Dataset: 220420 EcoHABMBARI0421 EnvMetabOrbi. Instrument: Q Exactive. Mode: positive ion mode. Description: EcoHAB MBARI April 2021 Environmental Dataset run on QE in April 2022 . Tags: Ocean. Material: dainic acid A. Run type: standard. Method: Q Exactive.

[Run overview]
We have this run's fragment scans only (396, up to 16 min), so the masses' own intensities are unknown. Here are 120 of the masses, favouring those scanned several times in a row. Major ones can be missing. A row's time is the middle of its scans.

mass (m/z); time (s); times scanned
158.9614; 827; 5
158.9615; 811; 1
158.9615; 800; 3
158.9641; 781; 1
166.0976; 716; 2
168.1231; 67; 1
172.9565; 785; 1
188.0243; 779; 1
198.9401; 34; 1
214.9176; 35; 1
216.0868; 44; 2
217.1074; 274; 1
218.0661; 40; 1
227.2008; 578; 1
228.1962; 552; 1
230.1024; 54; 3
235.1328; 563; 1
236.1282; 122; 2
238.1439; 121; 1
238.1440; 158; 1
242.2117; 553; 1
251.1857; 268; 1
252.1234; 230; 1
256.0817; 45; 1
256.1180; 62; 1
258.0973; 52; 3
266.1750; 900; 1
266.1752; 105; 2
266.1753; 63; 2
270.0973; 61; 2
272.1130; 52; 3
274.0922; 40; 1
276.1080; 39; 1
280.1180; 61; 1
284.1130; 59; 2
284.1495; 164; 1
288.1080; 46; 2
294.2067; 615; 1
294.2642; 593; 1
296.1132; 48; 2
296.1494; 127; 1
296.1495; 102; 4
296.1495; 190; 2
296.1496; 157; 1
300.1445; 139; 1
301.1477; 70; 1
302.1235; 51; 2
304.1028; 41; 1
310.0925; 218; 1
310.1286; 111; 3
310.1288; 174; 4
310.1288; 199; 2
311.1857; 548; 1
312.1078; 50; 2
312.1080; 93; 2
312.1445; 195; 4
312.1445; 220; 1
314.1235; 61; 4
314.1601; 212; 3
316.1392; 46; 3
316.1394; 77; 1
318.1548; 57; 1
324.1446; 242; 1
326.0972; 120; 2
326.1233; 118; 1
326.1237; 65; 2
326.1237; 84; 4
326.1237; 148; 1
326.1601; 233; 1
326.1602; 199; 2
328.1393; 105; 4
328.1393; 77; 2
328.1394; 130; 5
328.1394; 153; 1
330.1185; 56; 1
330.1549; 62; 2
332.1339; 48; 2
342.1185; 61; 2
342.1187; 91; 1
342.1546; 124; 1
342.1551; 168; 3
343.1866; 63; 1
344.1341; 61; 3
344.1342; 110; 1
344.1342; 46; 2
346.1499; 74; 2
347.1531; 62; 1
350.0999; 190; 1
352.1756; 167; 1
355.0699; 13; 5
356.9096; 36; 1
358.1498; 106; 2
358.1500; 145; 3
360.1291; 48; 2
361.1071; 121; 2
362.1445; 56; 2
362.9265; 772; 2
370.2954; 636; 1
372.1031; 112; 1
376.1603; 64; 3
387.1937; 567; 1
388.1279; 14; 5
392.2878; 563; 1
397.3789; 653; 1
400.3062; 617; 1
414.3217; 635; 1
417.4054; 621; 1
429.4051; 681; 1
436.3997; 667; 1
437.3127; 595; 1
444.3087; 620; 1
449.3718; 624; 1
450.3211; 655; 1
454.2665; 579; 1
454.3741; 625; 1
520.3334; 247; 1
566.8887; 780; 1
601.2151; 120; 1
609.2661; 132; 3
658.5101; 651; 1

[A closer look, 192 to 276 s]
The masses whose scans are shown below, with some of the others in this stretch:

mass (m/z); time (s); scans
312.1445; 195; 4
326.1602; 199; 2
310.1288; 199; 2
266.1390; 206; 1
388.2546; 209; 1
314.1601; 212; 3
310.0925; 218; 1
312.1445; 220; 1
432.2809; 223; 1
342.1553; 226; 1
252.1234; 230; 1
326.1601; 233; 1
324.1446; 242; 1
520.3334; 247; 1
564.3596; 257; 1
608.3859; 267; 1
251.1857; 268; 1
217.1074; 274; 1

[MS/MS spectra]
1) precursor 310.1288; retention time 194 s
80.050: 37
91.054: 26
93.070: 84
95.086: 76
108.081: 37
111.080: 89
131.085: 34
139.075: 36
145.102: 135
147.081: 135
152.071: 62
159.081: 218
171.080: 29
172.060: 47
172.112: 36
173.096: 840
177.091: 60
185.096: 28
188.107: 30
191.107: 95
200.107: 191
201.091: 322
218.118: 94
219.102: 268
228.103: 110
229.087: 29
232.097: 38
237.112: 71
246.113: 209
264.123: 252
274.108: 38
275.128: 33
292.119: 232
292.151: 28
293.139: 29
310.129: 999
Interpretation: The ion is C15H20NO6+.
Peaks:
- m/z 80.050 C5H6N+
- m/z 93.070 C7H9+
- m/z 95.086 C7H11+
- m/z 108.081 C7H10N+
- m/z 111.080 C7H11O+
- m/z 131.085 C10H11+
- m/z 139.075 C8H11O2+
- m/z 145.102 C11H13+
- m/z 147.081 C10H11O+
- m/z 152.071 C8H10NO2+
- m/z 159.081 C11H11O+
- m/z 172.060 C7H10NO4+
- m/z 172.112 C12H14N+
- m/z 173.096 C12H13O+
- m/z 177.091 C11H13O2+
- m/z 191.107 C12H15O2+
- m/z 200.107 C13H14NO+
- m/z 201.091 C13H13O2+
- m/z 218.118 C13H16NO2+ (loss of C2H4O4)
- m/z 219.102 C13H15O3+ (loss of C2H5NO3)
- m/z 228.103 C14H14NO2+
- m/z 232.097 C13H14NO3+ (loss of C2H6O3)
- m/z 237.112 C13H17O4+ (loss of C2H3NO2)
- m/z 246.113 C14H16NO3+ (loss of CH2O2 + H2O)
- m/z 264.123 C14H18NO4+ (loss of CH2O2)
- m/z 274.108 C15H16NO4+ (loss of 2 H2O)
- m/z 292.119 C15H18NO5+ (loss of H2O)
- m/z 310.129 C15H20NO6+ precursor

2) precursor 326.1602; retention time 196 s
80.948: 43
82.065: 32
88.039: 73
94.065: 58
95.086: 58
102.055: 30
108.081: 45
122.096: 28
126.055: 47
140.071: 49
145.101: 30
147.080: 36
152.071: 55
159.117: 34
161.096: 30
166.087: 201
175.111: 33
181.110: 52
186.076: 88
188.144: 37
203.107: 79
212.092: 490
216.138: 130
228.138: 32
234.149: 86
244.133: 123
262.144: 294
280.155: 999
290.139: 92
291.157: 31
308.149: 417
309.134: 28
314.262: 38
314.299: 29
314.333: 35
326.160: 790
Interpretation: Likely formula C16H23NO6 ([M+H]+, ion C16H24NO6+). Likely class: Carboxylic acids and derivatives.
Peaks:
- m/z 88.039 C3H6NO2+
- m/z 94.065 C6H8N+
- m/z 95.086 C7H11+
- m/z 108.081 C7H10N+
- m/z 126.055 C6H8NO2+
- m/z 140.071 C7H10NO2+
- m/z 152.071 C8H10NO2+
- m/z 166.087 C9H12NO2+
- m/z 186.076 C8H12NO4+
- m/z 203.107 C13H15O2+
- m/z 212.092 C10H14NO4+
- m/z 216.138 C14H18NO+
- m/z 234.149 C14H20NO2+ (loss of C2H4O4)
- m/z 244.133 C15H18NO2+
- m/z 262.144 C15H20NO3+ (loss of CH2O2 + H2O)
- m/z 280.155 C15H22NO4+ (loss of CH2O2)
- m/z 290.139 C16H20NO4+ (loss of 2 H2O)
- m/z 308.149 C16H22NO5+ (loss of H2O)
- m/z 326.160 C16H24NO6+ precursor

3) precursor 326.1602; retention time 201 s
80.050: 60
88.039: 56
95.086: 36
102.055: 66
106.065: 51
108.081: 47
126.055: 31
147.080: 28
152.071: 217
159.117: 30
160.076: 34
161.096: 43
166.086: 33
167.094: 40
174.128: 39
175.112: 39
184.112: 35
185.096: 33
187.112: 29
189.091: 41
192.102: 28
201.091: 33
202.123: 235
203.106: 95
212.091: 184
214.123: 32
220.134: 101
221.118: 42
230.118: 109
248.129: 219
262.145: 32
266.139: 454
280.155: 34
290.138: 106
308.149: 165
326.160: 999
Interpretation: Likely formula C16H23NO6 ([M+H]+, ion C16H24NO6+). Likely class: Carboxylic acids and derivatives.
Peaks:
- m/z 80.050 C5H6N+
- m/z 88.039 C3H6NO2+
- m/z 95.086 C7H11+
- m/z 102.055 C4H8NO2+
- m/z 106.065 C7H8N+
- m/z 108.081 C7H10N+
- m/z 126.055 C6H8NO2+
- m/z 147.080 C10H11O+
- m/z 152.071 C8H10NO2+
- m/z 159.117 C12H15+
- m/z 160.076 C10H10NO+
- m/z 161.096 C11H13O+
- m/z 166.086 C9H12NO2+
- m/z 174.128 C12H16N+
- m/z 175.112 C12H15O+
- m/z 184.112 C13H14N+
- m/z 185.096 C13H13O+
- m/z 187.112 C13H15O+
- m/z 189.091 C12H13O2+
- m/z 192.102 C11H14NO2+
- m/z 201.091 C13H13O2+
- m/z 202.123 C13H16NO+
- m/z 203.106 C13H15O2+
- m/z 212.091 C10H14NO4+
- m/z 214.123 C14H16NO+
- m/z 220.134 C13H18NO2+
- m/z 221.118 C13H17O3+
- m/z 230.118 C14H16NO2+
- m/z 248.129 C14H18NO3+ (loss of C2H6O3)
- m/z 262.145 C15H20NO3+ (loss of CH2O2 + H2O)
- m/z 266.139 C14H20NO4+ (loss of C2H4O2)
- m/z 280.155 C15H22NO4+ (loss of CH2O2)
- m/z 290.138 C16H20NO4+ (loss of 2 H2O)
- m/z 308.149 C16H22NO5+ (loss of H2O)
- m/z 326.160 C16H24NO6+ precursor

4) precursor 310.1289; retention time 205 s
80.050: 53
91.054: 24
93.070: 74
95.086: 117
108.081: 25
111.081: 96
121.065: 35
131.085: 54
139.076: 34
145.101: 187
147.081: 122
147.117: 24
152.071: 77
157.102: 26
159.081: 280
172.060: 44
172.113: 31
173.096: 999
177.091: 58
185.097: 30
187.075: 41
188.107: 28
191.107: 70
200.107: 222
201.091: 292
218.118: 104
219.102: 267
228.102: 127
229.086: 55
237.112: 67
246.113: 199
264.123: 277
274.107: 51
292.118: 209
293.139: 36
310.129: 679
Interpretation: The ion is C15H20NO6+.
Peaks:
- m/z 80.050 C5H6N+
- m/z 93.070 C7H9+
- m/z 95.086 C7H11+
- m/z 111.081 C7H11O+
- m/z 131.085 C10H11+
- m/z 145.101 C11H13+
- m/z 147.081 C10H11O+
- m/z 152.071 C8H10NO2+
- m/z 159.081 C11H11O+
- m/z 172.060 C7H10NO4+
- m/z 173.096 C12H13O+
- m/z 177.091 C11H13O2+
- m/z 187.075 C12H11O2+
- m/z 191.107 C12H15O2+
- m/z 200.107 C13H14NO+
- m/z 201.091 C13H13O2+
- m/z 218.118 C13H16NO2+ (loss of C2H4O4)
- m/z 219.102 C13H15O3+ (loss of C2H5NO3)
- m/z 228.102 C14H14NO2+
- m/z 229.086 C14H13O3+
- m/z 237.112 C13H17O4+ (loss of C2H3NO2)
- m/z 246.113 C14H16NO3+ (loss of CH2O2 + H2O)
- m/z 264.123 C14H18NO4+ (loss of CH2O2)
- m/z 274.107 C15H16NO4+ (loss of 2 H2O)
- m/z 292.118 C15H18NO5+ (loss of H2O)
- m/z 310.129 C15H20NO6+ precursor

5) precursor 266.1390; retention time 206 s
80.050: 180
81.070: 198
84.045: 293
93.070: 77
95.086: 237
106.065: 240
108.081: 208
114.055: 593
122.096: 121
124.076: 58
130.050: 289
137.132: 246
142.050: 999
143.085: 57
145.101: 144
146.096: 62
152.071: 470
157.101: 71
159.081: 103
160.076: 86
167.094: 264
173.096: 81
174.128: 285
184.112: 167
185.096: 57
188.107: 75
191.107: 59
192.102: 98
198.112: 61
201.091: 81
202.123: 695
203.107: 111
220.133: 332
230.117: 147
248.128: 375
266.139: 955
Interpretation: The ion is C14H20NO4+.
Peaks:
- m/z 80.050 C5H6N+
- m/z 81.070 C6H9+
- m/z 84.045 C4H6NO+
- m/z 93.070 C7H9+
- m/z 95.086 C7H11+
- m/z 106.065 C7H8N+
- m/z 108.081 C7H10N+
- m/z 114.055 C5H8NO2+
- m/z 122.096 C8H12N+
- m/z 124.076 C7H10NO+
- m/z 130.050 C5H8NO3+
- m/z 137.132 C10H17+
- m/z 142.050 C6H8NO3+
- m/z 143.085 C11H11+
- m/z 145.101 C11H13+
- m/z 146.096 C10H12N+
- m/z 152.071 C8H10NO2+
- m/z 157.101 C12H13+
- m/z 159.081 C11H11O+
- m/z 160.076 C10H10NO+
- m/z 167.094 C9H13NO2+•
- m/z 173.096 C12H13O+ (loss of C2H7NO3)
- m/z 174.128 C12H16N+ (loss of C2H4O4)
- m/z 184.112 C13H14N+
- m/z 185.096 C13H13O+
- m/z 188.107 C12H14NO+ (loss of C2H6O3)
- m/z 191.107 C12H15O2+ (loss of C2H5NO2)
- m/z 192.102 C11H14NO2+ (loss of C3H6O2)
- m/z 198.112 C10H16NO3+ (loss of C4H4O)
- m/z 201.091 C13H13O2+
- m/z 202.123 C13H16NO+ (loss of CH2O2 + H2O)
- m/z 203.107 C13H15O2+ (loss of CH5NO2)
- m/z 220.133 C13H18NO2+ (loss of CH2O2)
- m/z 230.117 C14H16NO2+ (loss of 2 H2O)
- m/z 248.128 C14H18NO3+ (loss of H2O)
- m/z 266.139 C14H20NO4+ precursor

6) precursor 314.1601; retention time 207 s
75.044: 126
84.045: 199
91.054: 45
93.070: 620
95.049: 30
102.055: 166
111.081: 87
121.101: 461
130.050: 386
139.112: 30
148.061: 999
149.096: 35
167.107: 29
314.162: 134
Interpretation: [M+H]+ of C15H23NO6; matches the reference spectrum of CC(=CCNC(CCC(=O)O)C(=O)O)CCC=C(C)C(=O)O.
Peaks:
- m/z 75.044 C3H7O2+
- m/z 84.045 C4H6NO+
- m/z 91.054 C7H7+
- m/z 93.070 C7H9+
- m/z 95.049 C6H7O+
- m/z 102.055 C4H8NO2+
- m/z 111.081 C7H11O+
- m/z 121.101 C9H13+
- m/z 130.050 C5H8NO3+
- m/z 139.112 C9H15O+
- m/z 148.061 C5H10NO4+ (piece *NC(CCC(=O)O)C(=O)O)
- m/z 149.096 C10H13O+
- m/z 167.107 C10H15O2+ (piece *CC=C(C)CCC=C(C)C(=O)O)
- m/z 314.162 C15H24NO6+ precursor

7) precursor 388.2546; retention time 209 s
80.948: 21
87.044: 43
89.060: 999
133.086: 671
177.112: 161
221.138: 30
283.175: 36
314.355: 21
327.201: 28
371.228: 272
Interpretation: Best structure, with high confidence: Octaethylene glycol, OCCOCCOCCOCCOCCOCCOCCOCCO (C16H34O9, [M+NH4]+). Likely class: Organooxygen compounds.
Peaks:
- m/z 87.044 C4H7O2+
- m/z 89.060 C4H9O2+ (piece *CCOCCO)
- m/z 133.086 C6H13O3+ (piece *CCOCCOCCO)
- m/z 177.112 C8H17O4+ (piece *CCOCCOCCOCCO)
- m/z 371.228 C16H35O9+ (loss of NH3)
Possible structures for C16H34O9 [M+NH4]+ (probability):
- 91% Octaethylene glycol, OCCOCCOCCOCCOCCOCCOCCOCCO
- 9% none of these

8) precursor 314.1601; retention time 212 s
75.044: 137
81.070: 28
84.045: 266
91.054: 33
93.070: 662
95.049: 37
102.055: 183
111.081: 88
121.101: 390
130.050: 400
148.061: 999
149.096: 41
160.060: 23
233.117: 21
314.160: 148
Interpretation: Level 2: C15H23NO6 | [M+H]+ | CC(=CCNC(CCC(=O)O)C(=O)O)CCC=C(C)C(=O)O.
Peaks:
- m/z 75.044 C3H7O2+
- m/z 81.070 C6H9+
- m/z 84.045 C4H6NO+
- m/z 91.054 C7H7+
- m/z 93.070 C7H9+
- m/z 95.049 C6H7O+
- m/z 102.055 C4H8NO2+
- m/z 111.081 C7H11O+
- m/z 121.101 C9H13+
- m/z 130.050 C5H8NO3+
- m/z 148.061 C5H10NO4+ (piece *NC(CCC(=O)O)C(=O)O)
- m/z 149.096 C10H13O+
- m/z 314.160 C15H24NO6+ precursor

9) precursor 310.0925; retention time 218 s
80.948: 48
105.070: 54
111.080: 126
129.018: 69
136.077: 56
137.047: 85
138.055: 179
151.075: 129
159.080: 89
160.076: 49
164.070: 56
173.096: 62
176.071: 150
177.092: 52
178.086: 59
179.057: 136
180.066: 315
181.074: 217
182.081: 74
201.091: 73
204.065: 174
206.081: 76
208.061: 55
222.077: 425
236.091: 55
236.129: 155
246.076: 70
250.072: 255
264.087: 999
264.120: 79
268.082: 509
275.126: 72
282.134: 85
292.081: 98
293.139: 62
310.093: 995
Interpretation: Likely formula C14H15NO7 ([M+H]+, ion C14H16NO7+).
Peaks:
- m/z 105.070 C8H9+
- m/z 111.080 C7H11O+
- m/z 129.018 C5H5O4+
- m/z 136.077 C8H10NO+
- m/z 138.055 C7H8NO2+
- m/z 151.075 C9H11O2+
- m/z 159.080 C11H11O+
- m/z 160.076 C10H10NO+
- m/z 164.070 C9H10NO2+
- m/z 173.096 C12H13O+
- m/z 176.071 C10H10NO2+
- m/z 177.092 C11H13O2+
- m/z 178.086 C10H12NO2+
- m/z 179.057 C9H9NO3+•
- m/z 180.066 C9H10NO3+
- m/z 181.074 C9H11NO3+•
- m/z 182.081 C9H12NO3+
- m/z 201.091 C13H13O2+
- m/z 204.065 C11H10NO3+
- m/z 206.081 C11H12NO3+
- m/z 208.061 C10H10NO4+
- m/z 222.077 C11H12NO4+ (loss of C3H4O3)
- m/z 236.091 C12H14NO4+ (loss of C2H2O3)
- m/z 246.076 C13H12NO4+ (loss of CH2O2 + H2O)
- m/z 250.072 C12H12NO5+ (loss of C2H4O2)
- m/z 264.087 C13H14NO5+ (loss of CH2O2)
- m/z 268.082 C12H14NO6+ (loss of C2H2O)
- m/z 292.081 C14H14NO6+ (loss of H2O)
- m/z 310.093 C14H16NO7+ precursor

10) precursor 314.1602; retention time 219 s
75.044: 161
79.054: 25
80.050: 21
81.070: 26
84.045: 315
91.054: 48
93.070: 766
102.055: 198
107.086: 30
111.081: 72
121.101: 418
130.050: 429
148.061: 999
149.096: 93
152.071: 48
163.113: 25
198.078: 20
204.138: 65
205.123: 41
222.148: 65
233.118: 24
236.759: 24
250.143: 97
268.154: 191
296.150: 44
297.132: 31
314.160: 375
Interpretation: Level 2: C15H23NO6 | [M+H]+ | CC(=CCNC(CCC(=O)O)C(=O)O)CCC=C(C)C(=O)O.
Peaks:
- m/z 75.044 C3H7O2+
- m/z 79.054 C6H7+
- m/z 81.070 C6H9+
- m/z 84.045 C4H6NO+
- m/z 91.054 C7H7+
- m/z 93.070 C7H9+
- m/z 102.055 C4H8NO2+
- m/z 107.086 C8H11+
- m/z 111.081 C7H11O+
- m/z 121.101 C9H13+
- m/z 130.050 C5H8NO3+
- m/z 148.061 C5H10NO4+ (piece *NC(CCC(=O)O)C(=O)O)
- m/z 149.096 C10H13O+
- m/z 314.160 C15H24NO6+ precursor

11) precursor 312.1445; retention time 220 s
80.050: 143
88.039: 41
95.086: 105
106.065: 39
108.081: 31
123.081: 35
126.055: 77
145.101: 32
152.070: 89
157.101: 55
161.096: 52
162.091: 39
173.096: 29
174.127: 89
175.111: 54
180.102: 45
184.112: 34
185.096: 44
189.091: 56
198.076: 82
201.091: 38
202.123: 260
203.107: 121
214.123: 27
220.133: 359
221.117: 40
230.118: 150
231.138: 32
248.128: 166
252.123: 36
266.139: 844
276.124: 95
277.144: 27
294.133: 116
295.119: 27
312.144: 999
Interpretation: Level 3: C15H21NO6 | [M+H]+ | 3-Pyrrolidineacetic acid, 2-carboxy-4-[(1Z,3E,5R)-5-carboxy-1-methyl-1,3-hexadien-1-yl]-, (2S,3S,4S)- or isomer | C1NC(C(=O)O)C(CC(=O)O)C1C(C)=CC=CC(C)C(=O)O. Class: Carboxylic acids and derivatives.
Peaks:
- m/z 80.050 C5H6N+
- m/z 88.039 C3H6NO2+
- m/z 95.086 C7H11+
- m/z 106.065 C7H8N+
- m/z 126.055 C6H8NO2+
- m/z 145.101 C11H13+
- m/z 152.070 C8H10NO2+
- m/z 157.101 C12H13+
- m/z 161.096 C11H13O+
- m/z 173.096 C12H13O+
- m/z 174.127 C12H16N+
- m/z 175.111 C12H15O+
- m/z 185.096 C13H13O+
- m/z 189.091 C12H13O2+
- m/z 198.076 C9H12NO4+
- m/z 202.123 C13H16NO+
- m/z 203.107 C13H15O2+
- m/z 220.133 C13H18NO2+ (loss of C2H4O4)
- m/z 221.117 C13H17O3+ (loss of C2H5NO3)
- m/z 230.118 C14H16NO2+
- m/z 248.128 C14H18NO3+ (loss of CH2O2 + H2O)
- m/z 266.139 C14H20NO4+ (loss of CH2O2)
- m/z 276.124 C15H18NO4+ (loss of 2 H2O)
- m/z 312.144 C15H22NO6+ precursor

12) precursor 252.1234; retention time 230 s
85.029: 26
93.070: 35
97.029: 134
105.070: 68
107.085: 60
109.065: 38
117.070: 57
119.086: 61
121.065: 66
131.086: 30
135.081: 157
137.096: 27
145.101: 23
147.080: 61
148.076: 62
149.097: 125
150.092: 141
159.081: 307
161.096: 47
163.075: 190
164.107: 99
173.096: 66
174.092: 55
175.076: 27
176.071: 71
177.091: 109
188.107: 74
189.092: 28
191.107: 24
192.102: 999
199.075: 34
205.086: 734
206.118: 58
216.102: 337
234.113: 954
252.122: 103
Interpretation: Likely formula C13H17NO4 ([M+H]+, ion C13H18NO4+).
Peaks:
- m/z 97.029 C5H5O2+
- m/z 105.070 C8H9+
- m/z 107.085 C8H11+
- m/z 117.070 C9H9+
- m/z 119.086 C9H11+
- m/z 121.065 C8H9O+
- m/z 135.081 C9H11O+
- m/z 147.080 C10H11O+
- m/z 148.076 C9H10NO+
- m/z 149.097 C10H13O+
- m/z 150.092 C9H12NO+
- m/z 159.081 C11H11O+ (loss of C2H7NO3)
- m/z 161.096 C11H13O+ (loss of C2H5NO3)
- m/z 163.075 C10H11O2+ (loss of C3H7NO2)
- m/z 164.107 C10H14NO+ (loss of C3H4O3)
- m/z 173.096 C12H13O+ (loss of CH5NO3)
- m/z 174.092 C11H12NO+ (loss of C2H6O3)
- m/z 176.071 C10H10NO2+ (loss of C3H8O2)
- m/z 177.091 C11H13O2+ (loss of C2H5NO2)
- m/z 188.107 C12H14NO+ (loss of CH2O2 + H2O)
- m/z 192.102 C11H14NO2+ (loss of C2H4O2)
- m/z 205.086 C12H13O3+ (loss of CH5NO)
- m/z 206.118 C12H16NO2+ (loss of CH2O2)
- m/z 216.102 C13H14NO2+ (loss of 2 H2O)
- m/z 234.113 C13H16NO3+ (loss of H2O)
- m/z 252.122 C13H18NO4+ precursor

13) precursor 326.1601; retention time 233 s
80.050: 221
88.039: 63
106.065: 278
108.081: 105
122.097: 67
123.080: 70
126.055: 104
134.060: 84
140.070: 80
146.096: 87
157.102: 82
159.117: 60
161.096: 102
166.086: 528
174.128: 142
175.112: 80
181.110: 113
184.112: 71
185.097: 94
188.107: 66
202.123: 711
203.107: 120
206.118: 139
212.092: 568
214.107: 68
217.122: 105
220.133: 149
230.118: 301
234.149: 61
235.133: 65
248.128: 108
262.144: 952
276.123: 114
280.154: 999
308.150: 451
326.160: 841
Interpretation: Likely formula C16H23NO6 ([M+H]+, ion C16H24NO6+). Likely class: Carboxylic acids and derivatives.
Peaks:
- m/z 80.050 C5H6N+
- m/z 88.039 C3H6NO2+
- m/z 106.065 C7H8N+
- m/z 108.081 C7H10N+
- m/z 122.097 C8H12N+
- m/z 123.080 C8H11O+
- m/z 126.055 C6H8NO2+
- m/z 134.060 C8H8NO+
- m/z 140.070 C7H10NO2+
- m/z 146.096 C10H12N+
- m/z 157.102 C12H13+
- m/z 159.117 C12H15+
- m/z 161.096 C11H13O+
- m/z 166.086 C9H12NO2+
- m/z 174.128 C12H16N+
- m/z 175.112 C12H15O+
- m/z 181.110 C10H15NO2+•
- m/z 184.112 C13H14N+
- m/z 185.097 C13H13O+
- m/z 188.107 C12H14NO+
- m/z 202.123 C13H16NO+
- m/z 203.107 C13H15O2+
- m/z 206.118 C12H16NO2+
- m/z 212.092 C10H14NO4+
- m/z 214.107 C10H16NO4+
- m/z 217.122 C14H17O2+
- m/z 220.133 C13H18NO2+
- m/z 230.118 C14H16NO2+
- m/z 234.149 C14H20NO2+ (loss of C2H4O4)
- m/z 235.133 C14H19O3+ (loss of C2H5NO3)
- m/z 248.128 C14H18NO3+ (loss of C2H6O3)
- m/z 262.144 C15H20NO3+ (loss of CH2O2 + H2O)
- m/z 276.123 C15H18NO4+
- m/z 280.154 C15H22NO4+ (loss of CH2O2)
- m/z 308.150 C16H22NO5+ (loss of H2O)
- m/z 326.160 C16H24NO6+ precursor

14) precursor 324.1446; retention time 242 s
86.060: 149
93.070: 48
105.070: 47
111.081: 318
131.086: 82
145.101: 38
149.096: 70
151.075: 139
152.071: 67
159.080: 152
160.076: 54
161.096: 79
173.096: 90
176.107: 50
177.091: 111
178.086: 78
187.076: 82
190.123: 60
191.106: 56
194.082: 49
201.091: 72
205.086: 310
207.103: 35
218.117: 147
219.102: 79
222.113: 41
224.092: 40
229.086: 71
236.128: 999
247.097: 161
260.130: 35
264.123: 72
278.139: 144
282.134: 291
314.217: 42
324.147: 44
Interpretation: Likely formula C16H21NO6 ([M+H]+, ion C16H22NO6+).
Peaks:
- m/z 86.060 C4H8NO+
- m/z 93.070 C7H9+
- m/z 105.070 C8H9+
- m/z 111.081 C7H11O+
- m/z 131.086 C10H11+
- m/z 149.096 C10H13O+
- m/z 151.075 C9H11O2+
- m/z 152.071 C8H10NO2+
- m/z 159.080 C11H11O+
- m/z 160.076 C10H10NO+
- m/z 161.096 C11H13O+
- m/z 173.096 C12H13O+
- m/z 176.107 C11H14NO+
- m/z 177.091 C11H13O2+
- m/z 178.086 C10H12NO2+
- m/z 187.076 C12H11O2+
- m/z 190.123 C12H16NO+
- m/z 191.106 C12H15O2+
- m/z 194.082 C10H12NO3+
- m/z 201.091 C13H13O2+
- m/z 205.086 C12H13O3+
- m/z 218.117 C13H16NO2+
- m/z 219.102 C13H15O3+
- m/z 222.113 C12H16NO3+
- m/z 229.086 C14H13O3+
- m/z 236.128 C13H18NO3+ (loss of C3H4O3)
- m/z 247.097 C14H15O4+ (loss of C2H7NO2)
- m/z 264.123 C14H18NO4+ (loss of C2H4O2)
- m/z 278.139 C15H20NO4+ (loss of CH2O2)
- m/z 282.134 C14H20NO5+ (loss of C2H2O)
- m/z 324.147 C16H22NO6+ precursor

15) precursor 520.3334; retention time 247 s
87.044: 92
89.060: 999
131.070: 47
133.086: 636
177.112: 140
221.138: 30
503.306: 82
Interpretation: [M+NH4]+, C22H46O12, C(COCCOCCOCCOCCOCCOCCOCCO)OCCOCCOCCO, undecaethylene glycol [level 2]. (Organooxygen compounds).
Peaks:
- m/z 87.044 C4H7O2+
- m/z 89.060 C4H9O2+ (piece *CCOCCO)
- m/z 131.070 C6H11O3+
- m/z 133.086 C6H13O3+ (piece *CCOCCOCCO)
- m/z 177.112 C8H17O4+ (piece *CCOCCOCCOCCO)
- m/z 503.306 C22H47O12+ (loss of NH3)

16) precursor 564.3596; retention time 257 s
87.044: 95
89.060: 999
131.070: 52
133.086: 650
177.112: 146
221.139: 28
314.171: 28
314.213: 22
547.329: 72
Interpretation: Level 3: C24H50O13 | [M+NH4]+ | dodecaethylene glycol or isomer | OCCOCCOCCOCCOCCOCCOCCOCCOCCOCCOCCOCCO. Class: Organooxygen compounds.
Peaks:
- m/z 87.044 C4H7O2+
- m/z 89.060 C4H9O2+
- m/z 131.070 C6H11O3+
- m/z 133.086 C6H13O3+
- m/z 177.112 C8H17O4+
- m/z 221.139 C10H21O5+

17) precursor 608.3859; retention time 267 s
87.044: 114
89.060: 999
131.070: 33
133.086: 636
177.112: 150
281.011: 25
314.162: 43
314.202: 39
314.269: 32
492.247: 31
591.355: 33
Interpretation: Best structure, with high confidence: HO-PEG13-OH, OCCOCCOCCOCCOCCOCCOCCOCCOCCOCCOCCOCCOCCO (C26H54O14, [M+NH4]+). Likely class: Organooxygen compounds.
Peaks:
- m/z 87.044 C4H7O2+
- m/z 89.060 C4H9O2+ (piece *CCOCCO)
- m/z 133.086 C6H13O3+ (piece *CCOCCOCCO)
- m/z 177.112 C8H17O4+ (piece *CCOCCOCCOCCO)
Possible structures for C26H54O14 [M+NH4]+ (probability):
- 96% HO-PEG13-OH, OCCOCCOCCOCCOCCOCCOCCOCCOCCOCCOCCOCCOCCO
- 4% none of these

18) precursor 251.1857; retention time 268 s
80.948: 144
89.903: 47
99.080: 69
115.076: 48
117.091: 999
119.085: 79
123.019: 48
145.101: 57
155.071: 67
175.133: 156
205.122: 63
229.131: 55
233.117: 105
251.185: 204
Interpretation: Likely formula C12H26O5 ([M+H]+, ion C12H27O5+). Likely class: Organooxygen compounds.
Peaks:
- m/z 99.080 C6H11O+
- m/z 115.076 C6H11O2+
- m/z 117.091 C6H13O2+
- m/z 119.085 C9H11+
- m/z 175.133 C9H19O3+ (loss of C3H8O2)
- m/z 251.185 C12H27O5+ precursor
Possible structures for C12H26O5 [M+H]+ (probability):
- 29% CC(O)COCC(C)OC(C)COCC(C)O
- 18% Tetrapropylene glycol, CC(O)COC(C)COC(C)COC(C)CO
- 17% CC(O)COC(C)COCC(C)OCC(C)O
- 9% 1-[2-[2-(2-hydroxypropoxy)propoxy]propoxy]propan-2-ol, CC(O)COCC(C)OCC(C)OCC(C)O
- 9% 3-[3-[3-(3-hydroxypropoxy)propoxy]propoxy]propan-1-ol, OCCCOCCCOCCCOCCCO
- 18% none of these

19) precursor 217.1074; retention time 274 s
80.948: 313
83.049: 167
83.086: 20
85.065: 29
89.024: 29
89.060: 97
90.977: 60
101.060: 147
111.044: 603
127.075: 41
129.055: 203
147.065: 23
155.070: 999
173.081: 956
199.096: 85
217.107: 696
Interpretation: The ion is C10H17O5+.
Peaks:
- m/z 83.049 C5H7O+
- m/z 89.060 C4H9O2+
- m/z 101.060 C5H9O2+
- m/z 111.044 C6H7O2+
- m/z 127.075 C7H11O2+ (loss of C3H6O3)
- m/z 129.055 C6H9O3+ (loss of C4H8O2)
- m/z 155.070 C8H11O3+ (loss of C2H6O2)
- m/z 173.081 C8H13O4+ (loss of C2H4O)
- m/z 199.096 C10H15O4+ (loss of H2O)
- m/z 217.107 C10H17O5+ precursor

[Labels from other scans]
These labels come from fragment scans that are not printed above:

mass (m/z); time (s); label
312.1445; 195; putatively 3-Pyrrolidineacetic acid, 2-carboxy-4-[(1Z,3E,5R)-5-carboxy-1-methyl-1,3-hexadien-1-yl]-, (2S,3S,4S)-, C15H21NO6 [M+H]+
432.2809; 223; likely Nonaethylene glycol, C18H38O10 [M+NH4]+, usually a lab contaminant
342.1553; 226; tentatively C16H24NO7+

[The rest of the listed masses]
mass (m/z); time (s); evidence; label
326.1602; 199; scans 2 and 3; probably C16H23NO6 [M+H]+
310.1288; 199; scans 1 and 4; C15H20NO6+
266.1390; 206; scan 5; C14H20NO4+
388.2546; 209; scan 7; Octaethylene glycol, C16H34O9 [M+NH4]+, usually a lab contaminant
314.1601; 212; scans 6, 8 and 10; putatively CC(=CCNC(CCC(=O)O)C(=O)O)CCC=C(C)C(=O)O, C15H23NO6 [M+H]+
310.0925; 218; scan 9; probably C14H15NO7 [M+H]+
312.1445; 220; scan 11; tentatively 3-Pyrrolidineacetic acid, 2-carboxy-4-[(1Z,3E,5R)-5-carboxy-1-methyl-1,3-hexadien-1-yl]-, (2S,3S,4S)- or an isomer, C15H21NO6 [M+H]+
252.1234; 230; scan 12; probably C13H17NO4 [M+H]+
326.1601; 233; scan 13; probably C16H23NO6 [M+H]+
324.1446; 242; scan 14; probably C16H21NO6 [M+H]+
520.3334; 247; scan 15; putatively undecaethylene glycol, C22H46O12 [M+NH4]+, usually a lab contaminant
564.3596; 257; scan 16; tentatively dodecaethylene glycol or an isomer, C24H50O13 [M+NH4]+, usually a lab contaminant
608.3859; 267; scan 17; HO-PEG13-OH, C26H54O14 [M+NH4]+, usually a lab contaminant
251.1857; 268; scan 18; probably C12H26O5 [M+H]+
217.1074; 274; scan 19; C10H17O5+